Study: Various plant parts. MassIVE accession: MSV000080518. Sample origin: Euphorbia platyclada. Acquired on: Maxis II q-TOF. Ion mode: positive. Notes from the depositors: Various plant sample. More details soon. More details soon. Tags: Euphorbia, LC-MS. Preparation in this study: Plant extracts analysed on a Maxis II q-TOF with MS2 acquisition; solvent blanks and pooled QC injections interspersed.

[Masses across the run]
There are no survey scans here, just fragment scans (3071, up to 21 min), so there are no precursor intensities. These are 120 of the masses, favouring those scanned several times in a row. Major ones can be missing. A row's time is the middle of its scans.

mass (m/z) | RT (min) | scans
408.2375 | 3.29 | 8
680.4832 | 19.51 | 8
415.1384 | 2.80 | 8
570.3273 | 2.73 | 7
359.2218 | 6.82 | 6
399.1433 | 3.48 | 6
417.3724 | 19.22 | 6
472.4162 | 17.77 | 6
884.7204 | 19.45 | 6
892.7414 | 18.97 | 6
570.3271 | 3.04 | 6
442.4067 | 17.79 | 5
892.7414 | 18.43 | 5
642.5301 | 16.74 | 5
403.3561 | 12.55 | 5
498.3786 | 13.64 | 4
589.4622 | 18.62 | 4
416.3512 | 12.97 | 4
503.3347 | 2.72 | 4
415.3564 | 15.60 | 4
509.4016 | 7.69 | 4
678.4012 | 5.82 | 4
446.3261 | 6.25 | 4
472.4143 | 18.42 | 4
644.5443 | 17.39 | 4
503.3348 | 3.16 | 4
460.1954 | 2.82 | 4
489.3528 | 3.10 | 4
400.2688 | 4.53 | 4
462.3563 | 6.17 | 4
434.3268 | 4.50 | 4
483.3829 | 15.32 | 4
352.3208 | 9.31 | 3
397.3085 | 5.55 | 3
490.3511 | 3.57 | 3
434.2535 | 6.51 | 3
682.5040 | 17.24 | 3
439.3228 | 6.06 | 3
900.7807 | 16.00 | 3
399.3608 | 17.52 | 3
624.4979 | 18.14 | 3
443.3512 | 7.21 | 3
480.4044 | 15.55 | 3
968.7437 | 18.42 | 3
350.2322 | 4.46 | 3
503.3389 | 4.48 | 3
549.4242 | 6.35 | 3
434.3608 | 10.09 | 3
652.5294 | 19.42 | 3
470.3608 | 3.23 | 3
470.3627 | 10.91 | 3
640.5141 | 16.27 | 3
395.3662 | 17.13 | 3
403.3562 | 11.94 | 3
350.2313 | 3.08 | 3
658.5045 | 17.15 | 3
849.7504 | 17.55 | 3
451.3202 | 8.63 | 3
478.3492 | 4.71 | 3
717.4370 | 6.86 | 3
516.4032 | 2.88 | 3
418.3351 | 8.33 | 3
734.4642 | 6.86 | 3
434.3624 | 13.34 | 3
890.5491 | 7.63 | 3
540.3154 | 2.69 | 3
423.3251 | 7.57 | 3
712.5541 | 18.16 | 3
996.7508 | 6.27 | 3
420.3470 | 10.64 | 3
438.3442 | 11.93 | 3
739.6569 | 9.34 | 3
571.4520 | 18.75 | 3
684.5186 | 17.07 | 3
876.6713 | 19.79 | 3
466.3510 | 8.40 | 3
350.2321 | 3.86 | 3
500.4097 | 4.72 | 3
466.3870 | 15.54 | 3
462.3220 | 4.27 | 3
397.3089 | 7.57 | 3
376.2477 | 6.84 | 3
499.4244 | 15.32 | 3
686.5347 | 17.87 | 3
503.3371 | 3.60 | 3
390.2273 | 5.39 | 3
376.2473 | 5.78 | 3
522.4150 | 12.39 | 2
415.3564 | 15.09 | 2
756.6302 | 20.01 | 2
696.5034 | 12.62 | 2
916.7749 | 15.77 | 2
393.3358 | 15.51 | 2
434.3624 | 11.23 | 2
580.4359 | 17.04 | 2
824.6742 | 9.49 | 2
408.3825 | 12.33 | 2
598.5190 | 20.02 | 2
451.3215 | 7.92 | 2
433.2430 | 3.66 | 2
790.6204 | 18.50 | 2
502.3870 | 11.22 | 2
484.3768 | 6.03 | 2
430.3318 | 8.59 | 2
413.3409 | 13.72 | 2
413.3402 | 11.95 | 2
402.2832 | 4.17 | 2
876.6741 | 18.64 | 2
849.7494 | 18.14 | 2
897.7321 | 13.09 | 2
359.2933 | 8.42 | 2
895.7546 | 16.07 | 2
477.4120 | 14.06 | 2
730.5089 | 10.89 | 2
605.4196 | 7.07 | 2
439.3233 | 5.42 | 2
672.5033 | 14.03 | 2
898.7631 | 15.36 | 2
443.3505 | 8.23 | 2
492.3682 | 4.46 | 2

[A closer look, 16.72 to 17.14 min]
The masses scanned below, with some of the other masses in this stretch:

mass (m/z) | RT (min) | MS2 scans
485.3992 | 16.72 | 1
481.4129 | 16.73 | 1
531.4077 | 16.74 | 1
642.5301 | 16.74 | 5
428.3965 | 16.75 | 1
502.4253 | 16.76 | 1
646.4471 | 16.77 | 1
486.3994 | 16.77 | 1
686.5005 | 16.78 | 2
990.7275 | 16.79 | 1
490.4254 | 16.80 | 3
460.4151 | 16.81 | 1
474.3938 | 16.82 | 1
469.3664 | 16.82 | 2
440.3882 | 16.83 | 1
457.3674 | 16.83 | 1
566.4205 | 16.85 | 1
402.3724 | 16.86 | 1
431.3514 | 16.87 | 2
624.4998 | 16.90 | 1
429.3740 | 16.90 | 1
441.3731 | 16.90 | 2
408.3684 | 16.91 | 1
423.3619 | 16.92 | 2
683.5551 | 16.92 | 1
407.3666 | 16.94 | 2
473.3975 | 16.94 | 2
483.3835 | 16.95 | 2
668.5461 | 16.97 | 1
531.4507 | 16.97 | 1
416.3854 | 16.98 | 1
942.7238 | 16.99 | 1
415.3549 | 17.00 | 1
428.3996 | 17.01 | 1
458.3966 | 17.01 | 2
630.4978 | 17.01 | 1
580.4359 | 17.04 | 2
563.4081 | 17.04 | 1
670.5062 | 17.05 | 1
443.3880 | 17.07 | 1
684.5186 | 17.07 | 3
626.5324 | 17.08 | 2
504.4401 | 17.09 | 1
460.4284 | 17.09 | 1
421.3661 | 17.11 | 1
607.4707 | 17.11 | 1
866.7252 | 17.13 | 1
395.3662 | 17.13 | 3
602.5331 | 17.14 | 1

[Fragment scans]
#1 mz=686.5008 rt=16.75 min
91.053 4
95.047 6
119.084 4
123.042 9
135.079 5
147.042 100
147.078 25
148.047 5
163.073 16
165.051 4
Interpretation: Ion C41H68NO7+, likely [M+NH4]+ of C41H64O7; structure open. A better scan would help confirm this.
Annotated peaks: 91.053 C7H7+; 95.047 C6H7O+; 119.084 C9H11+; 123.042 C7H7O2+; 135.079 C9H11O+; 147.042 C9H7O2+

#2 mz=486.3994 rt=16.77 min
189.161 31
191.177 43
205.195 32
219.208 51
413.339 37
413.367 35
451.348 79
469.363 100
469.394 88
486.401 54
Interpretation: Best ion formula, uncertain: C29H55ClNO2+. The selected precursor is its M+2 isotope peak.

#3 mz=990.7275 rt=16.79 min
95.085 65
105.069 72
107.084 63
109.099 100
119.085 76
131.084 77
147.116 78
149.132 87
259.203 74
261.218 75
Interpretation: Best ion formula, uncertain: C57H100NO12+.
Annotated peaks: 95.085 C7H11+; 105.069 C8H9+; 107.084 C8H11+; 109.099 C8H13+; 119.085 C9H11+; 131.084 C10H11+; 147.116 C11H15+; 259.203 C18H27O+; 261.218 C18H29O+

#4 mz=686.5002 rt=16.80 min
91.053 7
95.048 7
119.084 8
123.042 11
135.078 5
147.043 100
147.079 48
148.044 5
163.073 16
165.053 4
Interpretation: Best ion formula, uncertain: C41H68NO7+. A better scan would help confirm this.
Annotated peaks: 91.053 C7H7+; 95.048 C6H7O+; 119.084 C9H11+; 123.042 C7H7O2+; 147.043 C9H7O2+; 147.079 C10H11O+; 163.073 C10H11O2+; 165.053 C9H9O3+

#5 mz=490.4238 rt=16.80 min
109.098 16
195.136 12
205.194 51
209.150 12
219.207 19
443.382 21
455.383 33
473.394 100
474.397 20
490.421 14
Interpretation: Ion C31H56NO3+, likely [M+NH4]+ of C31H52O3; structure open. A better scan would help confirm this.
Annotated peaks: 195.136 C12H19O2+; 443.382 C30H51O2+ loss of CH5NO; 455.383 C31H51O2+ loss of H2O + NH3; 473.394 C31H53O3+ loss of NH3; 490.421 C31H56NO3+ (precursor)

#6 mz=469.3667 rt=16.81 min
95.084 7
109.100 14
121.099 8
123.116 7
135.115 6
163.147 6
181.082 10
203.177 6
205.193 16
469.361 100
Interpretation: Best ion formula, uncertain: C31H49O3+.
Annotated peaks: 95.084 C7H11+; 109.100 C8H13+; 123.116 C9H15+; 135.115 C10H15+; 163.147 C12H19+

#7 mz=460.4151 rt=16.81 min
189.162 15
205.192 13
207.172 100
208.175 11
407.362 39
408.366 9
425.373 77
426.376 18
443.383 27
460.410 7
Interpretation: Ion C30H54NO2+, likely [M+NH4]+ of C30H50O2; structure open. Likely class: Prenol lipids.
Annotated peaks: 207.172 C14H23O+; 407.362 C30H47+ loss of 2 H2O + NH3; 425.373 C30H49O+ loss of H2O + NH3; 443.383 C30H51O2+ loss of NH3; 460.410 C30H54NO2+ (precursor)

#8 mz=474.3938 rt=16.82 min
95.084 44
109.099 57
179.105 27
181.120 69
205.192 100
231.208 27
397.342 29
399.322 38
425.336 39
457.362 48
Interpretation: Best ion formula, uncertain: C30H52NO3+.
Annotated peaks: 95.084 C7H11+; 109.099 C8H13+; 179.105 C11H15O2+; 231.208 C17H27+; 397.342 C28H45O+ loss of C2H7NO2; 399.322 C27H43O2+ loss of C3H9NO; 425.336 C29H45O2+; 457.362 C30H49O3+ loss of NH3

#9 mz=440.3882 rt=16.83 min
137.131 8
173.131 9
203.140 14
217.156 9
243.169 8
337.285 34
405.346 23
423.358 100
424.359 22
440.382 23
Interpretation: Ion C30H50NO+, likely [M+NH4]+ of C30H46O; structure open.
Annotated peaks: 173.131 C13H17+; 203.140 C14H19O+; 217.156 C15H21O+; 337.285 C25H37+; 405.346 C30H45+ loss of H2O + NH3; 423.358 C30H47O+ loss of NH3

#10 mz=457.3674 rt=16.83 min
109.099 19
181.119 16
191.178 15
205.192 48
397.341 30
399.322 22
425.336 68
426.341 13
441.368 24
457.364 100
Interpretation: Best ion formula, uncertain: C30H49O3+.
Annotated peaks: 399.322 C27H43O2+ loss of C3H6O; 425.336 C29H45O2+ loss of CH4O; 457.364 C30H49O3+ (precursor)

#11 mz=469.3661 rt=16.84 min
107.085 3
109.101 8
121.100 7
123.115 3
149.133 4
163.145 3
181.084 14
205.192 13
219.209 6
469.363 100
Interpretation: Best ion formula, uncertain: C31H49O3+.
Annotated peaks: 107.085 C8H11+; 109.101 C8H13+; 123.115 C9H15+; 181.084 C10H13O3+; 219.209 C16H27+; 469.363 C31H49O3+ (precursor)

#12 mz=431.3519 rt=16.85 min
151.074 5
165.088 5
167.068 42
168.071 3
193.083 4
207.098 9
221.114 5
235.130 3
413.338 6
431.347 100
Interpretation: Ion C28H47O3+, likely [M+H]+ of C28H46O3; structure open. Likely class: Prenol lipids.
Possible structures for C28H46O3 [M+H]+ (probability): CC(=CCC1=C(O)C(C)=C(C)C(=O)C1=O)CCCC(C)CCCC(C)CCCC(C)C, p=25%; CC1=C(C)C2=C(CCC(C)(CCCC(C)CCCC(C)CCCC(C)C)O2)C(=O)C1=O, p=19%; 2-hexadecyl-2,7,8-trimethyl-3,4-dihydrochromene-5,6-dione, CCCCCCCCCCCCCCCCC1(C)CCC2=C(O1)C(C)=C(C)C(=O)C2=O, p=3%; not listed, p=53%
Annotated peaks: 151.074 C9H11O2+; 167.068 C9H11O3+; 221.114 C13H17O3+; 235.130 C14H19O3+; 413.338 C28H45O2+ loss of H2O; 431.347 C28H47O3+ (precursor)

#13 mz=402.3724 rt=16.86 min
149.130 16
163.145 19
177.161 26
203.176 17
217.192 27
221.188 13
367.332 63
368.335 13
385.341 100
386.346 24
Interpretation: Composition C27H48NO+; not identified further. Likely class: Steroids and steroid derivatives.
Annotated peaks: 221.188 C15H25O+; 367.332 C27H43+ loss of H2O + NH3; 385.341 C27H45O+ loss of NH3

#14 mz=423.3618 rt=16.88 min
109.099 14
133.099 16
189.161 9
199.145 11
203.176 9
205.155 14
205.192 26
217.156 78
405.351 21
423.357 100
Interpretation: Composition C30H47O+; not identified further.
Annotated peaks: 109.099 C8H13+; 217.156 C15H21O+; 405.351 C30H45+ loss of H2O; 423.357 C30H47O+ (precursor)

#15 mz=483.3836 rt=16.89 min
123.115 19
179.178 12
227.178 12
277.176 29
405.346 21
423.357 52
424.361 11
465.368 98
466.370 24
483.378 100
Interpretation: Ion C32H51O3+, likely [M+H]+ of C32H50O3; structure open.
Annotated peaks: 123.115 C9H15+; 179.178 C13H23+; 227.178 C17H23+; 277.176 C17H25O3+; 405.346 C30H45+ loss of C2H6O3; 423.357 C30H47O+ loss of C2H4O2; 465.368 C32H49O2+ loss of H2O; 483.378 C32H51O3+ (precursor)

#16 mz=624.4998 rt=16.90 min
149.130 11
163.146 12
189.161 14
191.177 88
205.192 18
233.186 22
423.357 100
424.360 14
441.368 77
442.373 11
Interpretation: Best ion formula, uncertain: C40H66NO4+.
Annotated peaks: 163.146 C12H19+; 423.357 C30H47O+; 441.368 C30H49O2+

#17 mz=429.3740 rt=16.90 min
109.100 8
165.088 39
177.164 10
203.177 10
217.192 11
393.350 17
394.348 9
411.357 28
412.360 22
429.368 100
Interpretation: Composition C29H49O2+; not identified further.
Annotated peaks: 109.100 C8H13+; 393.350 C29H45+ loss of 2 H2O; 411.357 C29H47O+ loss of H2O; 429.368 C29H49O2+ (precursor)

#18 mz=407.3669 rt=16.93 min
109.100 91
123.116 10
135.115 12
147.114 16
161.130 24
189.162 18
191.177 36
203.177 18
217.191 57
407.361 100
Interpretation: Composition C30H47+; not identified further.
Possible structures for C30H50O2 [M+H-2H2O]+ (probability): Betulin, C=C(C)C1CCC2(CO)CCC3(C)C(CCC4C5(C)CCC(O)C(C)(C)C5CCC43C)C12, p=13%; not listed, p=87%
Annotated peaks: 109.100 C8H13+; 123.116 C9H15+; 135.115 C10H15+

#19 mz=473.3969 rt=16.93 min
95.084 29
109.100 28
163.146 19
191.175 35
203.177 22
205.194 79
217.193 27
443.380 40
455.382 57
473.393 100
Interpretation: Ion C31H53O3+, likely [M+H]+ of C31H52O3; structure open.
Annotated peaks: 95.084 C7H11+; 109.100 C8H13+; 473.393 C31H53O3+ (precursor)

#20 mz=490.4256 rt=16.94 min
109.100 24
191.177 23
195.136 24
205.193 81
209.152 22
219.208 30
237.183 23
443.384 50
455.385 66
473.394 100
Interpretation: Ion C31H56NO3+, likely [M+NH4]+ of C31H52O3; structure open.
Annotated peaks: 109.100 C8H13+; 195.136 C12H19O2+; 209.152 C13H21O2+; 219.208 C16H27+; 237.183 C15H25O2+; 443.384 C30H51O2+ loss of CH5NO; 455.385 C31H51O2+ loss of H2O + NH3; 473.394 C31H53O3+ loss of NH3

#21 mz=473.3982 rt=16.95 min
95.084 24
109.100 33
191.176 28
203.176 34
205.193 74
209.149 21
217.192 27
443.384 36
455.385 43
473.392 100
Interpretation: Ion C31H53O3+, likely [M+H]+ of C31H52O3; structure open.
Annotated peaks: 95.084 C7H11+; 109.100 C8H13+; 443.384 C30H51O2+ loss of CH2O; 455.385 C31H51O2+ loss of H2O; 473.392 C31H53O3+ (precursor)

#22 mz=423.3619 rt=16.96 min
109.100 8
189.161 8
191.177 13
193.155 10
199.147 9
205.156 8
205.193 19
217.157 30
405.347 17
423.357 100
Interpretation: Composition C30H47O+; not identified further.
Annotated peaks: 109.100 C8H13+; 199.147 C15H19+; 217.157 C15H21O+; 405.347 C30H45+ loss of H2O; 423.357 C30H47O+ (precursor)

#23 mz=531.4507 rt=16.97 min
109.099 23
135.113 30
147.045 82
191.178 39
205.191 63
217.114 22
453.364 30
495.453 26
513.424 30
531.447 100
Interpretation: Composition C33H59N2O3+; not identified further. This ion alone may not settle the call.
Annotated peaks: 109.099 C8H13+; 135.113 C5H15N2O2+; 147.045 C9H7O2+; 531.447 C33H59N2O3+ (precursor)

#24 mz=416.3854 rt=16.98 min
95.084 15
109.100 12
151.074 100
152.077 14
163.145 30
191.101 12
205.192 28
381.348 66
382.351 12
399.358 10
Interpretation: Composition C28H50NO+; not identified further. A better scan would help confirm this. Some main peaks are unassigned, so the spectrum may be mixed.

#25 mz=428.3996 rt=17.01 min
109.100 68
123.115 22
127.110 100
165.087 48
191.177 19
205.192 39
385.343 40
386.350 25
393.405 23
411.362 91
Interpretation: Best ion formula, uncertain: C30H51O+. The selected precursor is its M+1 isotope peak.

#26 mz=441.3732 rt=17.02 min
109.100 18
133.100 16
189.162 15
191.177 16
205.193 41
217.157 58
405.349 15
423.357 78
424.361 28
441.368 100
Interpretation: Composition C30H49O2+; not identified further.
Annotated peaks: 109.100 C8H13+; 217.157 C15H21O+; 405.349 C30H45+ loss of 2 H2O; 423.357 C30H47O+ loss of H2O; 441.368 C30H49O2+ (precursor)

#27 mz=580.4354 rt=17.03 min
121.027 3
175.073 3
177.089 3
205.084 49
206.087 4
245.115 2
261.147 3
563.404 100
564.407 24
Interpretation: Ion C37H58NO4+, likely [M+NH4]+ of C37H54O4; structure open. Likely class: Prenol lipids.
Possible structures for C37H54O4 [M+NH4]+ (probability): Cc1c(C)c2c(c3c1OC(C)(CCCC(C)CCCC(C)CCCC(C)C)CC3)C(c1ccc(O)cc1)CC(=O)O2, p=16%; not listed, p=84%
Annotated peaks: 205.084 C12H13O3+; 563.404 C37H55O4+ loss of NH3

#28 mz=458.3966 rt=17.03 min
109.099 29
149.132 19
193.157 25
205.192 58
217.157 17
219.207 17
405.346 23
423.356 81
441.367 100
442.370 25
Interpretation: Ion C30H52NO2+, likely [M+NH4]+ of C30H48O2; structure open.
Annotated peaks: 109.099 C8H13+; 193.157 C13H21O+; 217.157 C15H21O+; 405.346 C30H45+ loss of 2 H2O + NH3; 441.367 C30H49O2+ loss of NH3

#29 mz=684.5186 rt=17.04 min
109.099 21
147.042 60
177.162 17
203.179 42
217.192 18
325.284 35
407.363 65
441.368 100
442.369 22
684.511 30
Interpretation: Ion C42H70NO6+, likely [M+NH4]+ of C42H66O6; structure open.
Annotated peaks: 407.363 C30H47+; 441.368 C30H49O2+; 684.511 C42H70NO6+ (precursor)

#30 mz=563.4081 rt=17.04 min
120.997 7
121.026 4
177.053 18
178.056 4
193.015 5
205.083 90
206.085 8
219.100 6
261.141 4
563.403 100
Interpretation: Comes out with scan 27, and the two masses fit one molecule, C37H54O4, as [M+NH4]+ there and [M+H]+ here. So this ion is probably C37H55O4+.

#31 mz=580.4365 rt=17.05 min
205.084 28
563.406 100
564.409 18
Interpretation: Ion C37H58NO4+, likely [M+NH4]+ of C37H54O4; structure open. Likely class: Prenol lipids.
Possible structures for C37H54O4 [M+NH4]+ (probability): Cc1c(C)c2c(c3c1OC(C)(CCCC(C)CCCC(C)CCCC(C)C)CC3)C(c1ccc(O)cc1)CC(=O)O2, p=16%; not listed, p=84%
Annotated peaks: 205.084 C12H13O3+; 563.406 C37H55O4+ loss of NH3

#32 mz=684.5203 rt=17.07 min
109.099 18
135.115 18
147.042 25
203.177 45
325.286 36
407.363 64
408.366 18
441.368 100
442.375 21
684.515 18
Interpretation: Ion C42H70NO6+, likely [M+NH4]+ of C42H66O6; structure open.
Annotated peaks: 147.042 C9H7O2+; 325.286 C24H37+; 407.363 C30H47+; 441.368 C30H49O2+; 684.515 C42H70NO6+ (precursor)

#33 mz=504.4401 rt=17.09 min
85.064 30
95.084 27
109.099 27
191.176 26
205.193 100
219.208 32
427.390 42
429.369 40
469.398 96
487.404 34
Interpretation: Ion C32H58NO3+, likely [M+NH4]+ of C32H54O3; structure open.
Annotated peaks: 85.064 C5H9O+; 95.084 C7H11+; 109.099 C8H13+; 219.208 C16H27+; 427.390 C30H51O+ loss of C2H7NO2; 429.369 C29H49O2+ loss of C3H9NO; 469.398 C32H53O2+ loss of H2O + NH3

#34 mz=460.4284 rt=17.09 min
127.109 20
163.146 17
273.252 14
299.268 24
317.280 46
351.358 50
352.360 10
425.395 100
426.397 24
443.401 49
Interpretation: Mass differences fit NH3 to 443.401.

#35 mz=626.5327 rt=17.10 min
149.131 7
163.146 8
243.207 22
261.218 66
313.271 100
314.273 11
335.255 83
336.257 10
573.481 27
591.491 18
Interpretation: Best ion formula, uncertain: C37H72NO6+.
Annotated peaks: 261.218 C18H29O+; 313.271 C19H37O3+; 335.255 C21H35O3+; 573.481 C37H65O4+ loss of 2 H2O + NH3; 591.491 C37H67O5+ loss of H2O + NH3

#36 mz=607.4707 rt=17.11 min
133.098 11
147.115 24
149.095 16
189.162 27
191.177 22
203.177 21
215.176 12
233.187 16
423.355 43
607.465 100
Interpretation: Composition C40H63O4+; not identified further. Likely class: Prenol lipids.
Annotated peaks: 147.115 C11H15+; 149.095 C10H13O+; 233.187 C16H25O+; 607.465 C40H63O4+ (precursor)

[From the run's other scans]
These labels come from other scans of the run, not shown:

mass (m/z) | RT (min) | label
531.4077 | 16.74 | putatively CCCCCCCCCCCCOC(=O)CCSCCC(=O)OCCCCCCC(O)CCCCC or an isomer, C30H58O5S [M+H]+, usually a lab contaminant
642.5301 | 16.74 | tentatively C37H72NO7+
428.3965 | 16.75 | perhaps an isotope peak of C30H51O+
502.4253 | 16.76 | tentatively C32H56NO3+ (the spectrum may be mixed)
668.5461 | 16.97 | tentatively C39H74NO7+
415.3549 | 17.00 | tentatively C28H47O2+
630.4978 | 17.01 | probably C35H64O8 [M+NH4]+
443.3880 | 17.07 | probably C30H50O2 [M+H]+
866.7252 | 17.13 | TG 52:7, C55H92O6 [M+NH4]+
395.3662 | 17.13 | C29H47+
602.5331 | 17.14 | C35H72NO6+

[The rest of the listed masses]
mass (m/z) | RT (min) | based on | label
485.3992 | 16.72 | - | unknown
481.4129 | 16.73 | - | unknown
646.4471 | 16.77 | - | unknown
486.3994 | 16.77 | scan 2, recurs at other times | perhaps an isotope peak of C29H55ClNO2+ (perhaps background, or a peak's tail)
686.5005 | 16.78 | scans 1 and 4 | probably C41H64O7 [M+NH4]+
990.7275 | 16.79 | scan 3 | tentatively C57H100NO12+
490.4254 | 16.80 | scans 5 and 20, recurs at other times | probably C31H52O3 [M+NH4]+ (perhaps background, or a peak's tail)
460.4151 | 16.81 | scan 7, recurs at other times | probably C30H50O2 [M+NH4]+ (perhaps background, or a peak's tail)
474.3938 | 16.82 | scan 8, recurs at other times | tentatively C30H52NO3+ (perhaps background, or a peak's tail)
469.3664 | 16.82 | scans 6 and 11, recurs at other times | tentatively C31H49O3+ (perhaps background, or a peak's tail)
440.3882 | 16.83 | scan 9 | probably C30H46O [M+NH4]+
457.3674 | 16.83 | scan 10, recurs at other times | tentatively C30H49O3+ (perhaps background, or a peak's tail)
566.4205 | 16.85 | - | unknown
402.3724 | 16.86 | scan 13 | C27H48NO+
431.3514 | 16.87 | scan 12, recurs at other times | probably C28H46O3 [M+H]+ (perhaps background, or a peak's tail)
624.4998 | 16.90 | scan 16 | tentatively C40H66NO4+
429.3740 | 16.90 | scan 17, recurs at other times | C29H49O2+ (perhaps background, or a peak's tail)
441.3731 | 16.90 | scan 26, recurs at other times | C30H49O2+ (perhaps background, or a peak's tail)
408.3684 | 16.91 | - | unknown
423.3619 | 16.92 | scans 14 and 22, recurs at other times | C30H47O+ (perhaps background, or a peak's tail)
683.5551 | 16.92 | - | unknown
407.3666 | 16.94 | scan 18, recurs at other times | C30H47+ (perhaps background, or a peak's tail)
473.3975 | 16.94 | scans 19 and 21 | probably C31H52O3 [M+H]+
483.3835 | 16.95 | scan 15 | probably C32H50O3 [M+H]+
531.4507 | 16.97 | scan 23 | probably C33H59N2O3+
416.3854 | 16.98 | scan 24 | probably C28H50NO+ (the spectrum may be mixed)
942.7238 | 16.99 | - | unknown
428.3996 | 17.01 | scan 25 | perhaps an isotope peak of C30H51O+
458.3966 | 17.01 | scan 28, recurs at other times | probably C30H48O2 [M+NH4]+ (perhaps background, or a peak's tail)
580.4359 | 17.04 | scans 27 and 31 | probably C37H54O4 [M+NH4]+
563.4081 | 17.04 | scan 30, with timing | probably [M+H]+ of the molecule that gives 580.4359 (C37H54O4)
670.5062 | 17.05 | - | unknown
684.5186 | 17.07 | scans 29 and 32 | probably C42H66O6 [M+NH4]+
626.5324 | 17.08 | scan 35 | tentatively C37H72NO6+
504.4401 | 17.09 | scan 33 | probably C32H54O3 [M+NH4]+
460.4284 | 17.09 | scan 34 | unknown
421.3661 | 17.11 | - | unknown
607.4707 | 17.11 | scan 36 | C40H63O4+

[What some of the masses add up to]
- At 17.04 min, 2 masses probably come from one molecule, C37H54O4: 580.4359 [M+NH4]+ and 563.4081 [M+H]+.